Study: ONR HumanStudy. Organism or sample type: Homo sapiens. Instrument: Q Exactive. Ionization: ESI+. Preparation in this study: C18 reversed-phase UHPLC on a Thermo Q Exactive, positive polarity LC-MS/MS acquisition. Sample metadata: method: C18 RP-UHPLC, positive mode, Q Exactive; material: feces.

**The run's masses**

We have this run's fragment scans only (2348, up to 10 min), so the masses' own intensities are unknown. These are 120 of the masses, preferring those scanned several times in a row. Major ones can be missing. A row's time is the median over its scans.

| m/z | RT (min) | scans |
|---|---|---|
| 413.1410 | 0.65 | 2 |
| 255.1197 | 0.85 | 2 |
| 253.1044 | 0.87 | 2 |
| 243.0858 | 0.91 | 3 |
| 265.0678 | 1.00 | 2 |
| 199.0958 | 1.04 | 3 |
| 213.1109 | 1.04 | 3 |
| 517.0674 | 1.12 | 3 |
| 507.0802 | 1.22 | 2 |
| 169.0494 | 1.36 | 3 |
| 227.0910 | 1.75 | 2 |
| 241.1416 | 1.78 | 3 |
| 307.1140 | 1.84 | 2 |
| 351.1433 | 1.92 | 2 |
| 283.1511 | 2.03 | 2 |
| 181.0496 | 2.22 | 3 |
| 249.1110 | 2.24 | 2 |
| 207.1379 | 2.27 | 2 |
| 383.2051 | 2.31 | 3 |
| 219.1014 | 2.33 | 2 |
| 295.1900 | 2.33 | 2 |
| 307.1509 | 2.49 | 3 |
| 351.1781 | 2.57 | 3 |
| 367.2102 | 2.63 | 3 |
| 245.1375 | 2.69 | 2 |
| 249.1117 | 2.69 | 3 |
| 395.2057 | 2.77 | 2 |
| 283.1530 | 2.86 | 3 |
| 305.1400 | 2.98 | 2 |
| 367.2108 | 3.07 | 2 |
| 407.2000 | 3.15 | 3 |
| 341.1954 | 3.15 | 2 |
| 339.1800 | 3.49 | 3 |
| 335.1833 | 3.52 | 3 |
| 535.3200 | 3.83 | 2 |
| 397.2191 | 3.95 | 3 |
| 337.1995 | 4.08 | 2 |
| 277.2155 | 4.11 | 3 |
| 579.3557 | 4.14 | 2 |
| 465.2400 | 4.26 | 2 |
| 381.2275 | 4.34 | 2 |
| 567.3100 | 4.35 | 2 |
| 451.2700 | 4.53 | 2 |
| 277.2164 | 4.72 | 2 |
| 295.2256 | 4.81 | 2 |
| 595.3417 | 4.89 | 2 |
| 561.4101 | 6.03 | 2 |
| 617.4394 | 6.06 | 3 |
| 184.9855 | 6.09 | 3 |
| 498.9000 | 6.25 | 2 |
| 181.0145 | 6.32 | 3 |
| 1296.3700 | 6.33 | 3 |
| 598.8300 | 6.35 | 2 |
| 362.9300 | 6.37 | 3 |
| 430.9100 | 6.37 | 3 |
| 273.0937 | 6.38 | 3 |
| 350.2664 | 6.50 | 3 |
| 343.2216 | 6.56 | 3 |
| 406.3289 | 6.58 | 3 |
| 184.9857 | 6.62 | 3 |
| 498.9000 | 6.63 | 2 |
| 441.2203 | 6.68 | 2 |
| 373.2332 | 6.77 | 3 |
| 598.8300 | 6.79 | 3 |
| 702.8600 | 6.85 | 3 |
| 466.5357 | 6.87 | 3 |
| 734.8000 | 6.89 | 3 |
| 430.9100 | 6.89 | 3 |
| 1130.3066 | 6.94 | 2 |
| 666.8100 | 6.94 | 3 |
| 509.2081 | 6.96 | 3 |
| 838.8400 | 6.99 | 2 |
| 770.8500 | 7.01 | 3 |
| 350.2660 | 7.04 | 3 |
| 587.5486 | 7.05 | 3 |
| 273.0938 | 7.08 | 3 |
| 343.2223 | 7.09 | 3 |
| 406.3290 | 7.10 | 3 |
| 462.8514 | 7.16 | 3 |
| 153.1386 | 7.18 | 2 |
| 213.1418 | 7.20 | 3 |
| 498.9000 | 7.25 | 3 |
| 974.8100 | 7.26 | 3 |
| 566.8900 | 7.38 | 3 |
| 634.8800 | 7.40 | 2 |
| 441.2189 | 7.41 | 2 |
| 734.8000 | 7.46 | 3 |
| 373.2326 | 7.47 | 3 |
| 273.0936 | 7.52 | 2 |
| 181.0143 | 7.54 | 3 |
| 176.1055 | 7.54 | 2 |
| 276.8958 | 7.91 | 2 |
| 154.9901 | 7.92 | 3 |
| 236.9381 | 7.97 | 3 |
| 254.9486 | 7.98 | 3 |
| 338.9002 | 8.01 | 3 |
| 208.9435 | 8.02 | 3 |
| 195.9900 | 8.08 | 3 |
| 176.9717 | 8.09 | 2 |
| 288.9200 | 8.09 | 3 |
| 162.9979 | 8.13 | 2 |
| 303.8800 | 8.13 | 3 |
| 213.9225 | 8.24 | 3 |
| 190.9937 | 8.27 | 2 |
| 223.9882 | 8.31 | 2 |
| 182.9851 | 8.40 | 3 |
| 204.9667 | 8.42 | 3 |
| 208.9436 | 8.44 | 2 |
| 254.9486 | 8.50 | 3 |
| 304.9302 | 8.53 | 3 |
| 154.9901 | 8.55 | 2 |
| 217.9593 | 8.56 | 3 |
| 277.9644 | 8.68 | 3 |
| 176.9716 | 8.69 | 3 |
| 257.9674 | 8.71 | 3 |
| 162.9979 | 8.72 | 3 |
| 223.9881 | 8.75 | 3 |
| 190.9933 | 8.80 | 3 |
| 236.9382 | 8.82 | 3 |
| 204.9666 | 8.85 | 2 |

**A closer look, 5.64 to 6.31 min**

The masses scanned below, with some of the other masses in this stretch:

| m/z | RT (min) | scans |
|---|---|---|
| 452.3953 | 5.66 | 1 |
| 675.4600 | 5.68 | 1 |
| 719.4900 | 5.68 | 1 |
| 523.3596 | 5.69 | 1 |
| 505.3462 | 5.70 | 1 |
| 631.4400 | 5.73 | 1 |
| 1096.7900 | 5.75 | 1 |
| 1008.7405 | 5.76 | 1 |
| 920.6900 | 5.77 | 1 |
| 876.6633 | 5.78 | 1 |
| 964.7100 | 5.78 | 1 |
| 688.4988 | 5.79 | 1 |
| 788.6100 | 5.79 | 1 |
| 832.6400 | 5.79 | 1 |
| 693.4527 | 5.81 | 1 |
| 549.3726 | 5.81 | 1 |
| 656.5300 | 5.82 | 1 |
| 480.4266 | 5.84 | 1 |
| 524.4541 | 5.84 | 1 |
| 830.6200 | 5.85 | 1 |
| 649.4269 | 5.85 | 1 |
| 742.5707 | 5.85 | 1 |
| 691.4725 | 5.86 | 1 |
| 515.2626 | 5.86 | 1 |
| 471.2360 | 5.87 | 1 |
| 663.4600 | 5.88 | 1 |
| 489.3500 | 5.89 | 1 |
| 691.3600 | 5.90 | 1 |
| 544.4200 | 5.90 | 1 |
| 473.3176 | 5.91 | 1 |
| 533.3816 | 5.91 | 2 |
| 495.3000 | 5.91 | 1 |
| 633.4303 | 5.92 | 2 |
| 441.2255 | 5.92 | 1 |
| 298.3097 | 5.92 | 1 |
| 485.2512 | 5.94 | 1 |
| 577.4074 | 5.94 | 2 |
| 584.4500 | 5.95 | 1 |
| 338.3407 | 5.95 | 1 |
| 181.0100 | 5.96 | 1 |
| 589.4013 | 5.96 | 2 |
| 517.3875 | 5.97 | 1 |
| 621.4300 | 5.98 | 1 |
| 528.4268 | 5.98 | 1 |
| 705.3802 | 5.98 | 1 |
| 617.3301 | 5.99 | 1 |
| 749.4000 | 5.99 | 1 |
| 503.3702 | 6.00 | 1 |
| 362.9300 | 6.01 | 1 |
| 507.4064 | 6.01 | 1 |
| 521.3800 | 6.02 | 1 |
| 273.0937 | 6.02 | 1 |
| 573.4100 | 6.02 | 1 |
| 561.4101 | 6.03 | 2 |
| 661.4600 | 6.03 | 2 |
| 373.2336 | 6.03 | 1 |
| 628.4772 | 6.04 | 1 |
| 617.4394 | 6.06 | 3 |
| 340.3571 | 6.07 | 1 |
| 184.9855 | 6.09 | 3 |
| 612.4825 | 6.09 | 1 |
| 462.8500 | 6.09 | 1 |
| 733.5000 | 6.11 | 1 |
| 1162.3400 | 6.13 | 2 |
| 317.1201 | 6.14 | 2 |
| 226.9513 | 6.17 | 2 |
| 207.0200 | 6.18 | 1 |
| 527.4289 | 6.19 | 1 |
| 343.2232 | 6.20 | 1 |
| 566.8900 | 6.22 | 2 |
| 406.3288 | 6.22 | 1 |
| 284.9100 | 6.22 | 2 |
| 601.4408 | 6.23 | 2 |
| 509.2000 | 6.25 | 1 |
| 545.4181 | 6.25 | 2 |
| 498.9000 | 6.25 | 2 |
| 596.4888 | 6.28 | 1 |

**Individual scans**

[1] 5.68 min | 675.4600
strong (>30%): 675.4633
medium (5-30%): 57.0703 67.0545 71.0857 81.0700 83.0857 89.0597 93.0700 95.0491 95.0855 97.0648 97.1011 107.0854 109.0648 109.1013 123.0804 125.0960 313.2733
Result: Fragments with one fitting formula: 109.1013 C8H13+, 97.1011 C7H13+, 89.0597 C4H9O2+, 83.0857 C6H11+, 81.0700 C6H9+, 71.0857 C5H11+, 67.0545 C5H7+, 57.0703 C4H9+. Candidate ion formulas, none certain: C43H63O6+ 0.10.

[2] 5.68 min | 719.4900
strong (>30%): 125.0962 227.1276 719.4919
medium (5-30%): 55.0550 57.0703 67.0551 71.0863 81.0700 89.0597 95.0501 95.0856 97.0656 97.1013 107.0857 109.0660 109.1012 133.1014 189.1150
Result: Fragments with one fitting formula: 133.1014 C10H13+, 109.0660 C7H9O+, 107.0857 C8H11+, 97.1013 C7H13+, 89.0597 C4H9O2+, 71.0863 C5H11+, 67.0551 C5H7+, 57.0703 C4H9+, 55.0550 C4H7+.

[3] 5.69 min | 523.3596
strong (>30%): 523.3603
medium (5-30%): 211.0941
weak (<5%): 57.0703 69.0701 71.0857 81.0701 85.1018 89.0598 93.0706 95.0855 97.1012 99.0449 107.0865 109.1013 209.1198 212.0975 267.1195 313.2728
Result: Ion formula probably C28H52NaO7+.
Fragment ions: 57.0703: C4H9+ | 69.0701: C5H9+ | 71.0857: C5H11+ | 81.0701: C6H9+ | 85.1018: C6H13+ | 93.0706: C7H9+ | 95.0855: C7H11+ | 97.1012: C7H13+ | 99.0449: C5H7O2+ | 107.0865: C8H11+ | 109.1013: C8H13+ | 211.0941: C9H16NaO4+ | 313.2728: C19H37O3+ | 523.3603: C28H52NaO7+ (precursor)

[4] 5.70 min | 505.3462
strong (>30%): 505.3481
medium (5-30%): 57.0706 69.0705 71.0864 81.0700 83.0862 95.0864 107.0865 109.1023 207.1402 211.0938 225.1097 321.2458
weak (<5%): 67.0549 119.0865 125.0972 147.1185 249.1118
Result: Ion formula probably C28H50NaO6+. This ion alone may not settle the call.
Fragment ions: 57.0706: C4H9+ | 67.0549: C5H7+ | 69.0705: C5H9+ | 71.0864: C5H11+ | 81.0700: C6H9+ | 83.0862: C6H11+ | 95.0864: C7H11+ | 107.0865: C8H11+ | 109.1023: C8H13+ | 119.0865: C9H11+ | 211.0938: C9H16NaO4+ | 225.1097: C10H18NaO4+ | 505.3481: C28H50NaO6+ (precursor)

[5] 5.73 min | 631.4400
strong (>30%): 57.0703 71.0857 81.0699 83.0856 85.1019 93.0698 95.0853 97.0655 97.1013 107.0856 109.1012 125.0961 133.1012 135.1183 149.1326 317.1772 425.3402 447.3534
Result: Ion formula probably C36H64KO6+. This ion alone may not settle the call.
Fragment ions: 57.0703: C4H9+ | 71.0857: C5H11+ | 81.0699: C6H9+ | 83.0856: C6H11+ | 85.1019: C6H13+ | 93.0698: C7H9+ | 95.0853: C7H11+ | 97.0655: C6H9O+ | 97.1013: C7H13+ | 107.0856: C8H11+ | 109.1012: C8H13+ | 133.1012: C10H13+ | 135.1183: C10H15+ | 149.1326: C11H17+ | 317.1772: C19H25O4+ | 425.3402: C24H50KO3+

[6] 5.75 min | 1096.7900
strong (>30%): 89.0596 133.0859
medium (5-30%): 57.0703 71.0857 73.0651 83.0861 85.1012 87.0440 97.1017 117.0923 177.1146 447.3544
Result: Fragments with one fitting formula: 117.0923 C6H13O2+, 97.1017 C7H13+, 89.0596 C4H9O2+, 87.0440 C4H7O2+, 85.1012 C6H13+, 83.0861 C6H11+, 71.0857 C5H11+, 57.0703 C4H9+.

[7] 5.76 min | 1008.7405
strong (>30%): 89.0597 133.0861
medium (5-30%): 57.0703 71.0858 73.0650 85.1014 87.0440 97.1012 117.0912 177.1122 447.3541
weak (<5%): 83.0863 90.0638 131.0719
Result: Likely formula C50H102O18 ([M+NH4]+, ion C50H106NO18+). A better scan would help confirm this.
Fragment ions: 57.0703: C4H9+ | 71.0858: C5H11+ | 73.0650: C4H9O+ | 83.0863: C6H11+ | 85.1014: C6H13+ | 87.0440: C4H7O2+ | 89.0597: C4H9O2+ | 97.1012: C7H13+ | 117.0912: C6H13O2+ | 131.0719: C6H11O3+ | 133.0861: C6H13O3+ | 177.1122: C8H17O4+
Candidates for C50H102O18 [M+NH4]+, with the chance of each: CCCCCCCCCCCCCCCCOCCOCCOCCOCCOCCOCCOCCOCCOCCOCCOCCOCCOCCOCCOCCOCCOCCO: 45% | not listed: 55%

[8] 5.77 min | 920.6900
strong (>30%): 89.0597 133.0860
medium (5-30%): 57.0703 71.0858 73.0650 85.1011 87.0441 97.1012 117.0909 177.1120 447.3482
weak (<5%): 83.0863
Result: [M+NH4]+ of C46H94O16; probably CCCCCCCCCCCCCCCCOCCOCCOCCOCCOCCOCCOCCOCCOCCOCCOCCOCCOCCOCCOCCO or a near isomer.
Fragment ions: 57.0703: C4H9+ | 71.0858: C5H11+ | 73.0650: C4H9O+ | 83.0863: C6H11+ | 85.1011: C6H13+ | 87.0441: C4H7O2+ | 89.0597: C4H9O2+ | 97.1012: C7H13+ | 117.0909: C6H13O2+ | 133.0860: C6H13O3+ | 177.1120: C8H17O4+ | 447.3482: C28H47O4+

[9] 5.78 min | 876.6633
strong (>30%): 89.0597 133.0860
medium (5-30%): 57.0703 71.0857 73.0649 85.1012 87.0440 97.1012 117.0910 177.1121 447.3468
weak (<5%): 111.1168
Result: Tentatively CCCCCCCCCCCCCCCCOCCOCCOCCOCCOCCOCCOCCOCCOCCOCCOCCOCCOCCOCCO or a related isomer (C44H90O15, [M+NH4]+). Class: Organooxygen compounds.
Fragment ions: 57.0703: C4H9+ | 71.0857: C5H11+ | 73.0649: C4H9O+ | 85.1012: C6H13+ | 87.0440: C4H7O2+ | 89.0597: C4H9O2+ | 97.1012: C7H13+ | 111.1168: C8H15+ | 117.0910: C6H13O2+ | 133.0860: C6H13O3+ | 177.1121: C8H17O4+ | 447.3468: C28H47O4+
Candidates for C44H90O15 [M+NH4]+, with the chance of each: CCCCCCCCCCCCCCCCOCCOCCOCCOCCOCCOCCOCCOCCOCCOCCOCCOCCOCCOCCO: 43% | not listed: 57%

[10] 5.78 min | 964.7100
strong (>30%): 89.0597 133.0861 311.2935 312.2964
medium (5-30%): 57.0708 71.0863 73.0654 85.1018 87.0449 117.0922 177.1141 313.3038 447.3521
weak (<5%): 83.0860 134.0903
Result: Likely formula C48H98O17 ([M+NH4]+, ion C48H102NO17+).
Fragment ions: 57.0708: C4H9+ | 71.0863: C5H11+ | 73.0654: C4H9O+ | 83.0860: C6H11+ | 85.1018: C6H13+ | 87.0449: C4H7O2+ | 89.0597: C4H9O2+ | 117.0922: C6H13O2+ | 133.0861: C6H13O3+ | 311.2935: C20H39O2+

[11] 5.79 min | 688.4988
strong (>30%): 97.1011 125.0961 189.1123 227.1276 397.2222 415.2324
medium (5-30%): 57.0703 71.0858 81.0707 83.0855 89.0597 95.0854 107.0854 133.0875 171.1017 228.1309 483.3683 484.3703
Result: Ion formula probably C37H70NO10+.
Fragment ions: 57.0703: C4H9+ | 71.0858: C5H11+ | 81.0707: C6H9+ | 83.0855: C6H11+ | 95.0854: C7H11+ | 97.1011: C7H13+ | 107.0854: C8H11+ | 171.1017: C9H15O3+ | 189.1123: C9H17O4+ | 227.1276: C12H19O4+ | 415.2324: C21H35O8+ | 483.3683: C28H51O6+

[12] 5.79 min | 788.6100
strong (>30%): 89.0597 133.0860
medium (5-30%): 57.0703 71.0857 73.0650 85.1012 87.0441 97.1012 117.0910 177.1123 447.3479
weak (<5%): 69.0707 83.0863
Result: Likely formula C40H82O13 ([M+NH4]+, ion C40H86NO13+). Class: Organooxygen compounds.
Fragment ions: 57.0703: C4H9+ | 69.0707: C5H9+ | 71.0857: C5H11+ | 73.0650: C4H9O+ | 83.0863: C6H11+ | 85.1012: C6H13+ | 87.0441: C4H7O2+ | 89.0597: C4H9O2+ | 97.1012: C7H13+ | 117.0910: C6H13O2+ | 133.0860: C6H13O3+ | 177.1123: C8H17O4+

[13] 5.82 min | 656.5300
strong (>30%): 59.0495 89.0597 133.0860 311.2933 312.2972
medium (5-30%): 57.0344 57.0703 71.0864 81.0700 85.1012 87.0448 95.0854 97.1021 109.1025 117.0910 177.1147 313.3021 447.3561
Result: Likely formula C34H70O10 ([M+NH4]+, ion C34H74NO10+). Class: Organooxygen compounds.
Fragment ions: 57.0344: C3H5O+ | 57.0703: C4H9+ | 59.0495: C3H7O+ | 71.0864: C5H11+ | 81.0700: C6H9+ | 85.1012: C6H13+ | 87.0448: C4H7O2+ | 95.0854: C7H11+ | 97.1021: C7H13+ | 109.1025: C8H13+ | 117.0910: C6H13O2+ | 311.2933: C20H39O2+
Candidates for C34H70O10 [M+NH4]+, with the chance of each: CCCCCCCCCCCCCCCCOCCOCCOCCOCCOCCOCCOCCOCCOCCO: 43% | CCCCCCCCOCCOCCOCCOCCOCCOCCOCCOCCOCCOCCCCCCCC: 5% | CCCCCCCCCCCCCCCCC(O)COCCOCCOCCOCCOCCOCCOCCOCCO: 3% | not listed: 49%

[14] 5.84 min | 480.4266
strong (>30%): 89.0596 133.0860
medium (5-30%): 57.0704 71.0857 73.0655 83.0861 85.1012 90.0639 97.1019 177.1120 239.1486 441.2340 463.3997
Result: Likely formula C26H54O6 ([M+NH4]+, ion C26H58NO6+). Class: Organooxygen compounds.
Fragment ions: 57.0704: C4H9+ | 71.0857: C5H11+ | 73.0655: C4H9O+ | 83.0861: C6H11+ | 85.1012: C6H13+ | 97.1019: C7H13+ | 239.1486: C10H23O6+ | 463.3997: C26H55O6+ (loss of NH3)
Candidates for C26H54O6 [M+NH4]+, with the chance of each: 2-[2-[2-[2-(2-hexadecoxyethoxy)ethoxy]ethoxy]ethoxy]ethanol, CCCCCCCCCCCCCCCCOCCOCCOCCOCCOCCO: 48% | not listed: 52%

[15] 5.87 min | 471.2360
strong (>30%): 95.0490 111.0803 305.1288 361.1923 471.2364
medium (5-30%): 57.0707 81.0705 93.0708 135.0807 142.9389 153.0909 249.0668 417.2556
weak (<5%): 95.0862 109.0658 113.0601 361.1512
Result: Fragments with one fitting formula: 93.0708 C7H9+, 81.0705 C6H9+, 57.0707 C4H9+.

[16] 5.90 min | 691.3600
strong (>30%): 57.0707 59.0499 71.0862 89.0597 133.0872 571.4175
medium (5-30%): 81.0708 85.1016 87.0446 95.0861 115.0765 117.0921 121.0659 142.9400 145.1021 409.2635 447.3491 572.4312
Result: Fragments with one fitting formula: 95.0861 C7H11+, 89.0597 C4H9O2+, 87.0446 C4H7O2+, 85.1016 C6H13+, 81.0708 C6H9+, 71.0862 C5H11+, 59.0499 C3H7O+, 57.0707 C4H9+.

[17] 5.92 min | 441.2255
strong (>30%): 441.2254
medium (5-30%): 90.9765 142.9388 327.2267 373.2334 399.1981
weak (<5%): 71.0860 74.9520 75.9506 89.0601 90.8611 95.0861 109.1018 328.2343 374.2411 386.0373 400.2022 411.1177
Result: Fragments with one fitting formula: 109.1018 C8H13+, 95.0861 C7H11+, 89.0601 C4H9O2+, 71.0860 C5H11+.

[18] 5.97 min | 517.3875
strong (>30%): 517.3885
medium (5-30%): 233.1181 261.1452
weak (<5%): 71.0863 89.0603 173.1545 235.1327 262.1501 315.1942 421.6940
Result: Likely formula C30H54O5 ([M+Na]+, ion C30H54NaO5+).
Fragment ions: 71.0863: C5H11+ | 173.1545: C10H21O2+ | 233.1181: C14H17O3+ | 261.1452: C14H22NaO3+ | 315.1942: C18H28NaO3+ | 517.3885: C30H54NaO5+ (precursor)

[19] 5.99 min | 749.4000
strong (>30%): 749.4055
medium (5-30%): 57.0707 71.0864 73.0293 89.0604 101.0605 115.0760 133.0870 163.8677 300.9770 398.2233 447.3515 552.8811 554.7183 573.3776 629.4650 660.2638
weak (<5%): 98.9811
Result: Fragments with one fitting formula: 89.0604 C4H9O2+, 73.0293 C3H5O2+, 71.0864 C5H11+, 57.0707 C4H9+.

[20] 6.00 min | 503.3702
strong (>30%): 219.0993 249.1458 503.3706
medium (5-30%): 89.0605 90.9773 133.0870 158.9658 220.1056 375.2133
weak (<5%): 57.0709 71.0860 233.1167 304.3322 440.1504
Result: Fragments with one fitting formula: 89.0605 C4H9O2+, 71.0860 C5H11+, 57.0709 C4H9+. Candidate ion formulas, none certain: C26H51N2O7+ 0.11.

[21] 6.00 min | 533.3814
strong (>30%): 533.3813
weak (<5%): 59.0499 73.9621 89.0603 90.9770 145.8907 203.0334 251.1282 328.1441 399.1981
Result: Composition C30H54NaO6+; not identified further. This ion alone may not settle the call.

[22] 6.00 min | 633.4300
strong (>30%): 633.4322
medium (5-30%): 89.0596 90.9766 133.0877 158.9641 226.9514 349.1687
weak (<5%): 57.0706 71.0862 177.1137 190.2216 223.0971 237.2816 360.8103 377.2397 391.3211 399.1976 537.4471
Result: Ion formula probably C35H62NaO8+. This ion alone may not settle the call.

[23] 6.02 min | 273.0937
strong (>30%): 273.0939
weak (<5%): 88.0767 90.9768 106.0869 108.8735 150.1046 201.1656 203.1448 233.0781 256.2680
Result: Ion formula probably C10H18NaO7+. This ion alone may not settle the call.

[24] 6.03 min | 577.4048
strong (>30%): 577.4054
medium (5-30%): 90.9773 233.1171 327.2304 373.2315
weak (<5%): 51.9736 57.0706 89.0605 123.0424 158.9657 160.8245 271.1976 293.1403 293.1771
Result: Likely formula C32H58O7 ([M+Na]+, ion C32H58NaO7+). A better scan would help confirm this.
Fragment ions: 57.0706: C4H9+ | 90.9773: C3NaO2+ | 293.1403: C16H21O5+ | 293.1771: C17H25O4+ | 327.2304: C20H32NaO2+ | 373.2315: C21H34NaO4+ | 577.4054: C32H58NaO7+ (precursor)

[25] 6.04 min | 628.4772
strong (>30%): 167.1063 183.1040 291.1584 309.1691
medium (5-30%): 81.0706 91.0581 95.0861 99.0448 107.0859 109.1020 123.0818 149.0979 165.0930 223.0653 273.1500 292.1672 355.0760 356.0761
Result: Composition C35H66NO8+; not identified further. Class: Fatty Acyls.
Fragment ions: 81.0706: C6H9+ | 95.0861: C7H11+ | 99.0448: C5H7O2+ | 107.0859: C8H11+ | 109.1020: C8H13+ | 167.1063: C10H15O2+ | 273.1500: C17H21O3+ | 291.1584: C17H23O4+ | 309.1691: C17H25O5+

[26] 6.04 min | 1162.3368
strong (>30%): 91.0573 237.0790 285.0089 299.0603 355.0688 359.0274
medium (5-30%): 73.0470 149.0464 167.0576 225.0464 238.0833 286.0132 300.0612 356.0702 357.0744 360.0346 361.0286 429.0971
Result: Likely siloxane background ion.

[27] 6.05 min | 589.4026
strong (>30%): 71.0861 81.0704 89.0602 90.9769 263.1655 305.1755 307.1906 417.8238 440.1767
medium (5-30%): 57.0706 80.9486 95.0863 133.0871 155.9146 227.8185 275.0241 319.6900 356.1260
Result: Fragments with one fitting formula: 95.0863 C7H11+, 89.0602 C4H9O2+, 81.0704 C6H9+, 71.0861 C5H11+, 57.0706 C4H9+.

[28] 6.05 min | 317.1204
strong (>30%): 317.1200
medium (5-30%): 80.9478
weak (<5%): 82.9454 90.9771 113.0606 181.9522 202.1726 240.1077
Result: Ion formula probably C12H22NaO8+. This ion alone may not settle the call.

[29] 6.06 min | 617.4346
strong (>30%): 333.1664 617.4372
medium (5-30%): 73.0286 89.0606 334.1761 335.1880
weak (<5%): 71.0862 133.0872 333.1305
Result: Ion formula probably C35H62NaO7+. This ion alone may not settle the call.
Fragment ions: 71.0862: C5H11+ | 73.0286: C3H5O2+ | 335.1880: C19H27O5+ | 617.4372: C35H62NaO7+ (precursor)

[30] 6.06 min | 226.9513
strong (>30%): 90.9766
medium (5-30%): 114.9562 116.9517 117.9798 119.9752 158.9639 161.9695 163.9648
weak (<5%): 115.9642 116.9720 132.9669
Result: Likely salt cluster ion.

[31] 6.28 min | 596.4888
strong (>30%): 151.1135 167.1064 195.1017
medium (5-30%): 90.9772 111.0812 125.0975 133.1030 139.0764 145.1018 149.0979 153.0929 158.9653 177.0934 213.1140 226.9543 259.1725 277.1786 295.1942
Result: Composition C35H66NO6+; not identified further.
Fragment ions: 111.0812: C7H11O+ | 139.0764: C8H11O2+ | 145.1018: C11H13+ | 167.1064: C10H15O2+ | 195.1017: C11H15O3+ | 277.1786: C17H25O3+

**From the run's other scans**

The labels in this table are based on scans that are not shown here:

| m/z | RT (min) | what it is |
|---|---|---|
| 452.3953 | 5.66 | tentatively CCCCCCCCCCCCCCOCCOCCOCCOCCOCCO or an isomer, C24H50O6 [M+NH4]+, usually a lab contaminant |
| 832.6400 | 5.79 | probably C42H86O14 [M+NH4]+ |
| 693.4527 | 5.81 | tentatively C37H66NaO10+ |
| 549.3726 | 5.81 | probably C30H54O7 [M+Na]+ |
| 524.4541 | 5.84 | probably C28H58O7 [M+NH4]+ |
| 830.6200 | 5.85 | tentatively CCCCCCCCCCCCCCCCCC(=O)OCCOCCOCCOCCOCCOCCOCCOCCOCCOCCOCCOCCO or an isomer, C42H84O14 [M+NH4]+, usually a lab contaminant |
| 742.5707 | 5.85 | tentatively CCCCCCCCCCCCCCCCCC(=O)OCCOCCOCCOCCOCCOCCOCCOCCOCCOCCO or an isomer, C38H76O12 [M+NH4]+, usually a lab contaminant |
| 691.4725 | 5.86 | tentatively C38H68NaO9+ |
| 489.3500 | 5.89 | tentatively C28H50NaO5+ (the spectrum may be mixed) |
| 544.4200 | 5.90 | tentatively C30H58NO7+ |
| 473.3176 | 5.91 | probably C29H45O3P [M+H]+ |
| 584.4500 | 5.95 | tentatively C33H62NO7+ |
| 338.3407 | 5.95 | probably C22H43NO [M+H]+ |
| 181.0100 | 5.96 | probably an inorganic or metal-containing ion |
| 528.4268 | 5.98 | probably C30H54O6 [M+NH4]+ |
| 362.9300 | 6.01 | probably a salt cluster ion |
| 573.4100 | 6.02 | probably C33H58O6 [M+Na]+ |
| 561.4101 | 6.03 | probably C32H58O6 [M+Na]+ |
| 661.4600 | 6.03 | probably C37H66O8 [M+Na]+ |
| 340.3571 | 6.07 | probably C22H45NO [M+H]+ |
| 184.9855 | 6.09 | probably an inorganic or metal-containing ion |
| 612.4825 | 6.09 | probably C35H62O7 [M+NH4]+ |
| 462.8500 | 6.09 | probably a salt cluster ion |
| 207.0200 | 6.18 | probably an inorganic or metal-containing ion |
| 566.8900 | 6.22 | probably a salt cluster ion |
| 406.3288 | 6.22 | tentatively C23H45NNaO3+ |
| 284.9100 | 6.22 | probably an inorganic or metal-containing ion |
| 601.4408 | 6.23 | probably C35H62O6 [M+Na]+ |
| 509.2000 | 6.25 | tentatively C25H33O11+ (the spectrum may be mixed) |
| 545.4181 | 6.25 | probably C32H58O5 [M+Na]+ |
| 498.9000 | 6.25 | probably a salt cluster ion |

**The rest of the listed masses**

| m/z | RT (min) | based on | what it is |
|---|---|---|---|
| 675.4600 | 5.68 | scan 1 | not assigned |
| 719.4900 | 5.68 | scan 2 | not assigned |
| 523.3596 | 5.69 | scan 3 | tentatively C28H52NaO7+ |
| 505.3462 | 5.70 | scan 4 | tentatively C28H50NaO6+ |
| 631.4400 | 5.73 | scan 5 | tentatively C36H64KO6+ |
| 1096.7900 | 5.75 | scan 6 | not assigned |
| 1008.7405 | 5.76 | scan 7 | probably C50H102O18 [M+NH4]+ |
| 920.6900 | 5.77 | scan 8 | likely CCCCCCCCCCCCCCCCOCCOCCOCCOCCOCCOCCOCCOCCOCCOCCOCCOCCOCCOCCOCCO or an isomer, C46H94O16 [M+NH4]+, usually a lab contaminant |
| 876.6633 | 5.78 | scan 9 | tentatively CCCCCCCCCCCCCCCCOCCOCCOCCOCCOCCOCCOCCOCCOCCOCCOCCOCCOCCOCCO or an isomer, C44H90O15 [M+NH4]+, usually a lab contaminant |
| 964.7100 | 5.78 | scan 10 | probably C48H98O17 [M+NH4]+ |
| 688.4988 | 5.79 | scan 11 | tentatively C37H70NO10+ |
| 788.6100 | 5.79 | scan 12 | probably C40H82O13 [M+NH4]+ |
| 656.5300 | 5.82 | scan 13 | probably C34H70O10 [M+NH4]+ |
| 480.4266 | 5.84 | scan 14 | probably C26H54O6 [M+NH4]+ |
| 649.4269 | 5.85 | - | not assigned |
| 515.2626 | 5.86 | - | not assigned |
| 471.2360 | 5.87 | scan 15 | not assigned |
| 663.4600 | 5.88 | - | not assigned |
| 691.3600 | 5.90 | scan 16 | not assigned |
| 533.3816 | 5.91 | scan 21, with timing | probably [M+Na]+ of the molecule that gives 528.4268 (C30H54O6) |
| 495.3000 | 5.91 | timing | probably [M+Na]+ of the molecule that gives 473.3176 (C29H45O3P) |
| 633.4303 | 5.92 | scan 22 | tentatively C35H62NaO8+ |
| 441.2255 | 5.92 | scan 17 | not assigned |
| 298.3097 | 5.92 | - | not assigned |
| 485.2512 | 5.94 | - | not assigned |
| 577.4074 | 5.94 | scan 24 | probably C32H58O7 [M+Na]+ |
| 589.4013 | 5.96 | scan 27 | not assigned |
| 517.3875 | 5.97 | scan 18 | probably C30H54O5 [M+Na]+ |
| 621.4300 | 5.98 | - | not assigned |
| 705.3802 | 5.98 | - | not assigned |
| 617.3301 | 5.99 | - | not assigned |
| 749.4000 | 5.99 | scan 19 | not assigned |
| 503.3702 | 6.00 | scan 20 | not assigned |
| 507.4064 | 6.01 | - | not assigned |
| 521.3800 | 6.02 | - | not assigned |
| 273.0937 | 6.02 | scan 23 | tentatively C10H18NaO7+ |
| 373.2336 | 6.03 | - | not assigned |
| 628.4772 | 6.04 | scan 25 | C35H66NO8+ |
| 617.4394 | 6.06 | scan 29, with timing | probably [M+Na]+ of the molecule that gives 612.4825 (C35H62O7) |
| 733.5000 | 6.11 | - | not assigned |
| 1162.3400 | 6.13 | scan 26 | probably a siloxane background ion |
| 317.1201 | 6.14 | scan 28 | tentatively C12H22NaO8+ |
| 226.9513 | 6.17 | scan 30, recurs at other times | probably a salt cluster ion (perhaps background, or a peak's tail) |
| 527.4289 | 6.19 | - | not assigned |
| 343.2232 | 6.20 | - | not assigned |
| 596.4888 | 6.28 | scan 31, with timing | probably [M+NH4]+ of the molecule that gives 601.4408 (C35H62O6) |

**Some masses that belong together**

- At 5.91 min, 2 masses probably come from one molecule, C29H45O3P: 473.3176 [M+H]+ and 495.3000 [M+Na]+.
- At 5.98 min, 2 masses probably come from one molecule, C30H54O6: 528.4268 [M+NH4]+ and 533.3816 [M+Na]+.
- At 6.09 min, 2 masses probably come from one molecule, C35H62O7: 612.4825 [M+NH4]+ and 617.4394 [M+Na]+.
- At 6.23 min, 2 masses probably come from one molecule, C35H62O6: 601.4408 [M+Na]+ and 596.4888 [M+NH4]+.